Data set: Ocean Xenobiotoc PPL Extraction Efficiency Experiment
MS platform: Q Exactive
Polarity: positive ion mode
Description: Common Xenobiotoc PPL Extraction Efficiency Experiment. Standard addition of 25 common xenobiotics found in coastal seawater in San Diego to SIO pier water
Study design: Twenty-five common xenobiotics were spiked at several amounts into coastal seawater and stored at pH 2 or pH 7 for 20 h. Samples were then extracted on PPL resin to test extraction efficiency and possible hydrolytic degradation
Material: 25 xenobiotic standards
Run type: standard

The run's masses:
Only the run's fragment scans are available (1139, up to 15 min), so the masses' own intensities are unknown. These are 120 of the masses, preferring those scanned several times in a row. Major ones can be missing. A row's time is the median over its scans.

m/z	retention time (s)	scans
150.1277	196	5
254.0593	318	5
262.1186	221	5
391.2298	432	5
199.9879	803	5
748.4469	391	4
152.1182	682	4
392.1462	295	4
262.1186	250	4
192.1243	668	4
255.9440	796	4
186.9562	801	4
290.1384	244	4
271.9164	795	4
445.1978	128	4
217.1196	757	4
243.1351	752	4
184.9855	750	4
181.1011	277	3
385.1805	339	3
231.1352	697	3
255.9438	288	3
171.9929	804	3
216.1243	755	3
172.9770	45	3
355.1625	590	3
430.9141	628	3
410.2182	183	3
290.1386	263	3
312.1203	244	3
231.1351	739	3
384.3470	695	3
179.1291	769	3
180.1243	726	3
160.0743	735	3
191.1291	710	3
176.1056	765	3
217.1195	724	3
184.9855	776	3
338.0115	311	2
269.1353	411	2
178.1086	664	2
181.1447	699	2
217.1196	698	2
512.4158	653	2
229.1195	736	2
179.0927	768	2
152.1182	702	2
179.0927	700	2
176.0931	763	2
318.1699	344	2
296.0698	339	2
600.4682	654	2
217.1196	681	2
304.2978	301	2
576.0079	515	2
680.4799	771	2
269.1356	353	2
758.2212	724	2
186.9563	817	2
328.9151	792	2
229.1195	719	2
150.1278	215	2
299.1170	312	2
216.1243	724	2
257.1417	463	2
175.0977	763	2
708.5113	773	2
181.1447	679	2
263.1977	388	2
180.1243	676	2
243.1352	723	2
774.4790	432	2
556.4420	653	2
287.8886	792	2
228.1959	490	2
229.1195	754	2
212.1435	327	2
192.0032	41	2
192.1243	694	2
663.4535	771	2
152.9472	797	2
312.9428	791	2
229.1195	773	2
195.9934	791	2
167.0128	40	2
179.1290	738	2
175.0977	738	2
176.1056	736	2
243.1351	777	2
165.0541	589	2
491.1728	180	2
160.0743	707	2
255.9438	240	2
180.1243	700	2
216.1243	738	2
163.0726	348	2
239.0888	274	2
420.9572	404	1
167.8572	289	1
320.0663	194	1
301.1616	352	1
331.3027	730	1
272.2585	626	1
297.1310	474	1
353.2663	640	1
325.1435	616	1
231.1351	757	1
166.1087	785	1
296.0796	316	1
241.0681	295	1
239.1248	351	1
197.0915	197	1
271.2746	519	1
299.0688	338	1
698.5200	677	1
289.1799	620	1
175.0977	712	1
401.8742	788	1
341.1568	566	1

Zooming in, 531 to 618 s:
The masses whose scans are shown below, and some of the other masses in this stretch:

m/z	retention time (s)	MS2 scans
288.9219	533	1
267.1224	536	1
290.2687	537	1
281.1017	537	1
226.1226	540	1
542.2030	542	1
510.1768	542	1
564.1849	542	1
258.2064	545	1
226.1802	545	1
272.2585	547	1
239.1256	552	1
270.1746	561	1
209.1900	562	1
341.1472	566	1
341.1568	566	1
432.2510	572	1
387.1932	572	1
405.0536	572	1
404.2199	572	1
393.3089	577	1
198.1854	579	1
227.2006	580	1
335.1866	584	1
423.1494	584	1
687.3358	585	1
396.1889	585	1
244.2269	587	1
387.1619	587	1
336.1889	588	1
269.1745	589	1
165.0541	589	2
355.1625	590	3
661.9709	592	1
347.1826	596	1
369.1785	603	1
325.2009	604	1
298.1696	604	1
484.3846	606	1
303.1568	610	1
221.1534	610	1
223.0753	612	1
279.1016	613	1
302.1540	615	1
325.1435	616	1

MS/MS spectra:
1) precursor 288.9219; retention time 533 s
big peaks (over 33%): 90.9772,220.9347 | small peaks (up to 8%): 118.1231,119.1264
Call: Reads as inorganic or metal-containing ion. This scan alone may not settle the call. Estimated probability 0.78.

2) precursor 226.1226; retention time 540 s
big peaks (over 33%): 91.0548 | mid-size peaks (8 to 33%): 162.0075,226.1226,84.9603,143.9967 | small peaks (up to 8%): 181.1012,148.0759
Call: Ion formula probably C15H16NO+. Estimated probability 0.82.
Assigned peaks:
  m/z 91.0548 C7H7+
  m/z 148.0759 C9H10NO+ (C6H6 lost)
  m/z 181.1012 C14H13+ (CH3NO lost)
  m/z 226.1226 C15H16NO+ precursor

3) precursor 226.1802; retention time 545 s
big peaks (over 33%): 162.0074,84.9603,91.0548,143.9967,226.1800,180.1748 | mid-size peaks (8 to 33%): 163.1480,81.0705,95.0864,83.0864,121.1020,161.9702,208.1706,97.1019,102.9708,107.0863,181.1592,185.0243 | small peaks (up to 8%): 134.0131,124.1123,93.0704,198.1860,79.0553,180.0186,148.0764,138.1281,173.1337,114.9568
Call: Ion formula probably C13H24NO2+.

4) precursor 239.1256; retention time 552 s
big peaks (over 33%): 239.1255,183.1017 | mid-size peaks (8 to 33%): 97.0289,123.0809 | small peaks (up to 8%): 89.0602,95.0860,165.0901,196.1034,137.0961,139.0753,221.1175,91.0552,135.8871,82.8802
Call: Likely formula C11H20O4 ([M+Na]+, ion C11H20NaO4+). Estimated probability 0.78.
Assigned peaks:
  m/z 89.0602 C4H9O2+
  m/z 91.0552 C7H7+
  m/z 95.0860 C7H11+
  m/z 97.0289 C5H5O2+
  m/z 123.0809 C8H11O+
  m/z 137.0961 C9H13O+
  m/z 139.0753 C8H11O2+
  m/z 183.1017 C10H15O3+
  m/z 239.1255 C11H20NaO4+ precursor

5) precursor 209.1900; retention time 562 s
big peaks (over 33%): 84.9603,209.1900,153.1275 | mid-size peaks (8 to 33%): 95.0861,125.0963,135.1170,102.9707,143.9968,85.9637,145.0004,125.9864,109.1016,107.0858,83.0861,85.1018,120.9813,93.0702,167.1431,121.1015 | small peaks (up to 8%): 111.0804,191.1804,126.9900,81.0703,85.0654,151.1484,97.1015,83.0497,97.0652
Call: Ion formula C14H25O+; adduct and structure open.

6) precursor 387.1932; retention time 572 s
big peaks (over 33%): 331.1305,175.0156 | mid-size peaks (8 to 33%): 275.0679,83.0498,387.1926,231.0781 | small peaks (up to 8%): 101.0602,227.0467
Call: Ion formula probably C21H27N2O5+. Estimated probability 0.75.
Assigned peaks:
  m/z 83.0498 C5H7O+
  m/z 101.0602 C5H9O2+
  m/z 227.0467 C12H7N2O3+
  m/z 275.0679 C13H11N2O5+
  m/z 331.1305 C17H19N2O5+ (C4H8 lost)
  m/z 387.1926 C21H27N2O5+ precursor

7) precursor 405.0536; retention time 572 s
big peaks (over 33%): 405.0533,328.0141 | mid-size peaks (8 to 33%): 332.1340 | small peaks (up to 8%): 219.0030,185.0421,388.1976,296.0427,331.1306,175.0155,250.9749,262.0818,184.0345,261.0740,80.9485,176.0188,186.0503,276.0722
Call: Likely formula C24H18ClS2 ([M]+, ion C24H18ClS2+). Estimated probability 0.95.
Ranked candidates for C24H18ClS2 [M]+:
  Clc1cc([S+](c2ccccc2)c2ccccc2)ccc1Sc1ccccc1 (in silico), p=5%
  Clc1ccc(Sc2ccc([S+](c3ccccc3)c3ccccc3)cc2)cc1 (in silico), p=4%
  Clc1cc(Sc2ccccc2)ccc1[S+](c1ccccc1)c1ccccc1 (in silico), p=3%
  not listed, p=88%
Assigned peaks:
  m/z 185.0421 C12H9S+
  m/z 219.0030 C12H8ClS+
  m/z 250.9749 C12H8ClS2+
  m/z 261.0740 C18H13S+
  m/z 296.0427 C18H13ClS+•
  m/z 328.0141 C18H13ClS2+•
  m/z 405.0533 C24H18ClS2+ precursor

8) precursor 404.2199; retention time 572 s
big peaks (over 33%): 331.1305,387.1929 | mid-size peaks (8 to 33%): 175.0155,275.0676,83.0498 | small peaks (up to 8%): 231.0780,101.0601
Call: Reads as metal adduct ion. Estimated probability 0.57.

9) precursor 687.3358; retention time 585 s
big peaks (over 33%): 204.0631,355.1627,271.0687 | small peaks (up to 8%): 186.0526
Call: Ion formula C36H48N4NaO8+; adduct and structure open. Estimated probability 0.97.
Assigned peaks:
  m/z 204.0631 C9H11NNaO3+

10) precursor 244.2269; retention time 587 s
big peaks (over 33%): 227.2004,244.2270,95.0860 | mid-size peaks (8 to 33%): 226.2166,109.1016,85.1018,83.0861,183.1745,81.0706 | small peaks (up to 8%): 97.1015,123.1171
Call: Tentatively N-lauroylethanolamine, CCCCCCCCCCCC(=O)NCCO or a related isomer (C14H29NO2, [M+H]+). Estimated probability 0.52.
Assigned peaks:
  m/z 81.0706 C6H9+
  m/z 83.0861 C6H11+
  m/z 85.1018 C6H13+
  m/z 95.0860 C7H11+
  m/z 97.1015 C7H13+
  m/z 109.1016 C8H13+
  m/z 183.1745 C12H23O+ (C2H7NO lost)
  m/z 226.2166 C14H28NO+ (H2O lost)
  m/z 227.2004 C14H27O2+ (NH3 lost)
  m/z 244.2270 C14H30NO2+ precursor

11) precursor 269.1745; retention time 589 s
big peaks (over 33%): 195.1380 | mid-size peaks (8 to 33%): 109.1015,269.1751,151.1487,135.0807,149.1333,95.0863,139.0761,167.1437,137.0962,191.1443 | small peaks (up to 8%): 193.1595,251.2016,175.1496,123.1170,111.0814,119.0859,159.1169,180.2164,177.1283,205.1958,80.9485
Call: Likely formula C15H24O4 ([M+H]+, ion C15H25O4+). Estimated probability 0.89.
Assigned peaks:
  m/z 95.0863 C7H11+
  m/z 109.1015 C8H13+
  m/z 111.0814 C7H11O+
  m/z 119.0859 C9H11+
  m/z 123.1170 C9H15+
  m/z 135.0807 C9H11O+
  m/z 137.0962 C9H13O+
  m/z 139.0761 C8H11O2+
  m/z 149.1333 C11H17+
  m/z 151.1487 C11H19+
  m/z 159.1169 C12H15+
  m/z 167.1437 C11H19O+
  m/z 175.1496 C13H19+ (C2H6O4 lost)
  m/z 177.1283 C12H17O+ (C3H8O3 lost)
  m/z 191.1443 C13H19O+ (C2H6O3 lost)
  m/z 193.1595 C13H21O+ (C2H4O3 lost)
  m/z 195.1380 C12H19O2+ (C3H6O2 lost)
  m/z 269.1751 C15H25O4+ precursor

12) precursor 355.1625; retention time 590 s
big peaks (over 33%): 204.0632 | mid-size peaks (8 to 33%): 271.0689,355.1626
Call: Isoxaben, CCC(C)(CC)c1cc(NC(=O)c2c(OC)cccc2OC)on1; C18H24N2O4, [M+Na]+. No standard was run. Estimated probability 0.93.
Ranked candidates for C18H24N2O4 [M+Na]+:
  Isoxaben, CCC(C)(CC)c1cc(NC(=O)c2c(OC)cccc2OC)on1, p=93%
  not listed, p=7%
Assigned peaks:
  m/z 204.0632 C9H11NNaO3+
  m/z 271.0689 C12H12N2NaO4+ (C6H12 lost)
  m/z 355.1626 C18H24N2NaO4+ precursor

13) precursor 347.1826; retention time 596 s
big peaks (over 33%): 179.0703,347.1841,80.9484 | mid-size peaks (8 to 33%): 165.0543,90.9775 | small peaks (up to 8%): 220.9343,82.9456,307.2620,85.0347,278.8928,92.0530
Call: Likely formula C18H28O5 ([M+Na]+, ion C18H28NaO5+). This ion alone may not settle the call. Estimated probability 0.75.
Assigned peaks:
  m/z 165.0543 C9H9O3+
  m/z 179.0703 C10H11O3+
  m/z 347.1841 C18H28NaO5+ precursor

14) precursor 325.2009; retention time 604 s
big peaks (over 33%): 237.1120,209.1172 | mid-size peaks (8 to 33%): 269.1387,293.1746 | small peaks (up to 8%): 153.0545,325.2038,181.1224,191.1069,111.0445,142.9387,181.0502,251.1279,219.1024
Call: Likely formula C18H28O5 ([M+H]+, ion C18H29O5+). Estimated probability 0.84.
Assigned peaks:
  m/z 111.0445 C6H7O2+
  m/z 153.0545 C8H9O3+
  m/z 181.1224 C11H17O2+
  m/z 191.1069 C12H15O2+
  m/z 209.1172 C12H17O3+
  m/z 237.1120 C13H17O4+ (C5H12O lost)
  m/z 269.1387 C14H21O5+ (C4H8 lost)
  m/z 293.1746 C17H25O4+ (CH4O lost)
  m/z 325.2038 C18H29O5+ precursor

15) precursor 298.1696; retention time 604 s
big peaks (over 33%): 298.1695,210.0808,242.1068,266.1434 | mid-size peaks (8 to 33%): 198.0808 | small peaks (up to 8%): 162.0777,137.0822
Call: Precursor loses CH4O to 266.1434, C4H8 to 242.1068.

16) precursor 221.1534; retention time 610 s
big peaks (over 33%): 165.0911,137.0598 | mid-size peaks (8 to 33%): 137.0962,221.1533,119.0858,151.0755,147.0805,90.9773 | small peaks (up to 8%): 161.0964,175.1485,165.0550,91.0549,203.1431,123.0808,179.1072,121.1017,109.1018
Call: [M+H]+ of C14H20O2; best candidate, uncertain: 2,6-Di-tert-butyl-1,4-benzoquinone, CC(C)(C)C1=CC(=O)C=C(C(C)(C)C)C1=O. Estimated probability 0.63.
Ranked candidates for C14H20O2 [M+H]+:
  2,6-Di-tert-butyl-1,4-benzoquinone, CC(C)(C)C1=CC(=O)C=C(C(C)(C)C)C1=O, p=63%
  CC(C)(C)C1=CC(=O)C(C(C)(C)C)=CC1=O, p=7%
  2,2,5,7,8-Pentamethyl-6-chromanol, Cc1c(C)c2c(c(C)c1O)CCC(C)(C)O2, p=6%
  2,6-di(butan-2-yl)cyclohexa-2,5-diene-1,4-dione, CCC(C)C1=CC(=O)C=C(C(C)CC)C1=O, p=4%
  not listed, p=20%
Assigned peaks:
  m/z 91.0549 C7H7+
  m/z 119.0858 C9H11+
  m/z 137.0598 C8H9O2+ (C6H12 lost)
  m/z 137.0962 C9H13O+ (C5H8O lost)
  m/z 147.0805 C10H11O+ (C4H10O lost)
  m/z 151.0755 C9H11O2+ (C5H10 lost)
  m/z 161.0964 C11H13O+ (C3H8O lost)
  m/z 165.0911 C10H13O2+ (C4H8 lost)
  m/z 175.1485 C13H19+ (CH2O2 lost)
  m/z 221.1533 C14H21O2+ precursor

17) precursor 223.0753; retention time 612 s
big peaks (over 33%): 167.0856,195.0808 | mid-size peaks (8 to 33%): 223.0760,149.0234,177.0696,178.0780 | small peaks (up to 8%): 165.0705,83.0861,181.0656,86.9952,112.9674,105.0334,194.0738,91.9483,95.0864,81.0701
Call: Ion formula C15H11O2+; adduct and structure open. Estimated probability 1.00.
Assigned peaks:
  m/z 105.0334 C7H5O+
  m/z 165.0705 C13H9+ (C2H2O2 lost)
  m/z 167.0856 C13H11+ (C2O2 lost)
  m/z 177.0696 C14H9+ (CH2O2 lost)
  m/z 181.0656 C13H9O+ (C2H2O lost)
  m/z 195.0808 C14H11O+ (CO lost)
  m/z 223.0760 C15H11O2+ precursor

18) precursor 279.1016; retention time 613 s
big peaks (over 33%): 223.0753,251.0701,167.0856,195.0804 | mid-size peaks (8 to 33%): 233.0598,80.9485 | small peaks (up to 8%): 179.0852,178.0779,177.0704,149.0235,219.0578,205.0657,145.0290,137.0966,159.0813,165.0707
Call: Ion formula C18H15O3+; adduct and structure open. Estimated probability 1.00.
Assigned peaks:
  m/z 149.0235 C8H5O3+
  m/z 167.0856 C13H11+
  m/z 177.0704 C14H9+
  m/z 179.0852 C14H11+
  m/z 195.0804 C14H11O+ (C4H4O2 lost)
  m/z 205.0657 C15H9O+ (C3H6O2 lost)
  m/z 223.0753 C15H11O2+ (C3H4O lost)
  m/z 233.0598 C16H9O2+ (C2H6O lost)
  m/z 251.0701 C16H11O3+ (C2H4 lost)

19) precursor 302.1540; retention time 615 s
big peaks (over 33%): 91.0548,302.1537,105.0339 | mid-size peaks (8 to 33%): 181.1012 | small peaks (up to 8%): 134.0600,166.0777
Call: Ion formula C21H20NO+; adduct and structure open. Estimated probability 1.00.
Assigned peaks:
  m/z 91.0548 C7H7+
  m/z 105.0339 C7H5O+
  m/z 134.0600 C8H8NO+
  m/z 181.1012 C14H13+
  m/z 302.1537 C21H20NO+ precursor

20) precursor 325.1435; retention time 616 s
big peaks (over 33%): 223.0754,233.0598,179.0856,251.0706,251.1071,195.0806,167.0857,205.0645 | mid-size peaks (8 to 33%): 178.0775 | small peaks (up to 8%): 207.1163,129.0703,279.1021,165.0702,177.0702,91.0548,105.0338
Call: Likely formula C20H20O4 ([M+H]+, ion C20H21O4+). Estimated probability 0.97.
Ranked candidates for C20H20O4 [M+H]+:
  diethyl (E)-2,3-diphenylbut-2-enedioate, CCOC(=O)C(=C(C(=O)OCC)c1ccccc1)c1ccccc1, p=34%
  not listed, p=66%
Assigned peaks:
  m/z 129.0703 C10H9+
  m/z 165.0702 C13H9+
  m/z 167.0857 C13H11+
  m/z 179.0856 C14H11+
  m/z 195.0806 C14H11O+
  m/z 205.0645 C15H9O+
  m/z 223.0754 C15H11O2+
  m/z 251.0706 C16H11O3+ (C4H10O lost)
  m/z 251.1071 C17H15O2+ (C3H6O2 lost)
  m/z 279.1021 C18H15O3+ (C2H6O lost)

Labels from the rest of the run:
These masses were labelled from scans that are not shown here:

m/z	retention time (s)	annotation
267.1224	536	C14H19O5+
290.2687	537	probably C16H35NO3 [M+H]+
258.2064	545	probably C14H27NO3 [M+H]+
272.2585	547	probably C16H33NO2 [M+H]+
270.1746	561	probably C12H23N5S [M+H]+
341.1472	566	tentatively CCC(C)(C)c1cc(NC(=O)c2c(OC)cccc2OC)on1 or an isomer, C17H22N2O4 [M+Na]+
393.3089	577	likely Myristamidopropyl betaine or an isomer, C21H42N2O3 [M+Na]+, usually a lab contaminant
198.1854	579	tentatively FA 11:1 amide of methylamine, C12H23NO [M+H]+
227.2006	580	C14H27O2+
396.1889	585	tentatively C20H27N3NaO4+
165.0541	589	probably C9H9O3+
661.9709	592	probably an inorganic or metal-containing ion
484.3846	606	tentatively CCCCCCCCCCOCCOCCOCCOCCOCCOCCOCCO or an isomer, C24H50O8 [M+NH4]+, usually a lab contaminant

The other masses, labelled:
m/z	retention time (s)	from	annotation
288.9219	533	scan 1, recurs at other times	probably an inorganic or metal-containing ion (perhaps background, or a peak's tail)
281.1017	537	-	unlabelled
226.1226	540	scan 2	tentatively C15H16NO+
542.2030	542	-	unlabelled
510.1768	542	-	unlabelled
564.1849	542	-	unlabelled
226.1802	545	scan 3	tentatively C13H24NO2+
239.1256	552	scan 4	probably C11H20O4 [M+Na]+
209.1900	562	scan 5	probably C14H25O+
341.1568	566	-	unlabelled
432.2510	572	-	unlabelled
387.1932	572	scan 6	tentatively C21H27N2O5+
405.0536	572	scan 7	probably C24H18ClS2 [M]+
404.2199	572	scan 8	probably a metal adduct ion
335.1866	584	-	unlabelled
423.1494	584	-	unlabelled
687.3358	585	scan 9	C36H48N4NaO8+
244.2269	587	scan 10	tentatively N-lauroylethanolamine or an isomer, C14H29NO2 [M+H]+
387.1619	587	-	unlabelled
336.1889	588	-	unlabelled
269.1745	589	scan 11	probably C15H24O4 [M+H]+
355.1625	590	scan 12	Isoxaben, C18H24N2O4 [M+Na]+
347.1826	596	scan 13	probably C18H28O5 [M+Na]+
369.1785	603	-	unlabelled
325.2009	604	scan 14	probably C18H28O5 [M+H]+
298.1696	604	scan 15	unlabelled
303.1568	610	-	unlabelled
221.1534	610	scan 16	tentatively 2,6-Di-tert-butyl-1,4-benzoquinone, C14H20O2 [M+H]+, usually a lab contaminant
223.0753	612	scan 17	C15H11O2+
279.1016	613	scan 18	C18H15O3+
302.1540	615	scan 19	C21H20NO+
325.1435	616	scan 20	probably C20H20O4 [M+H]+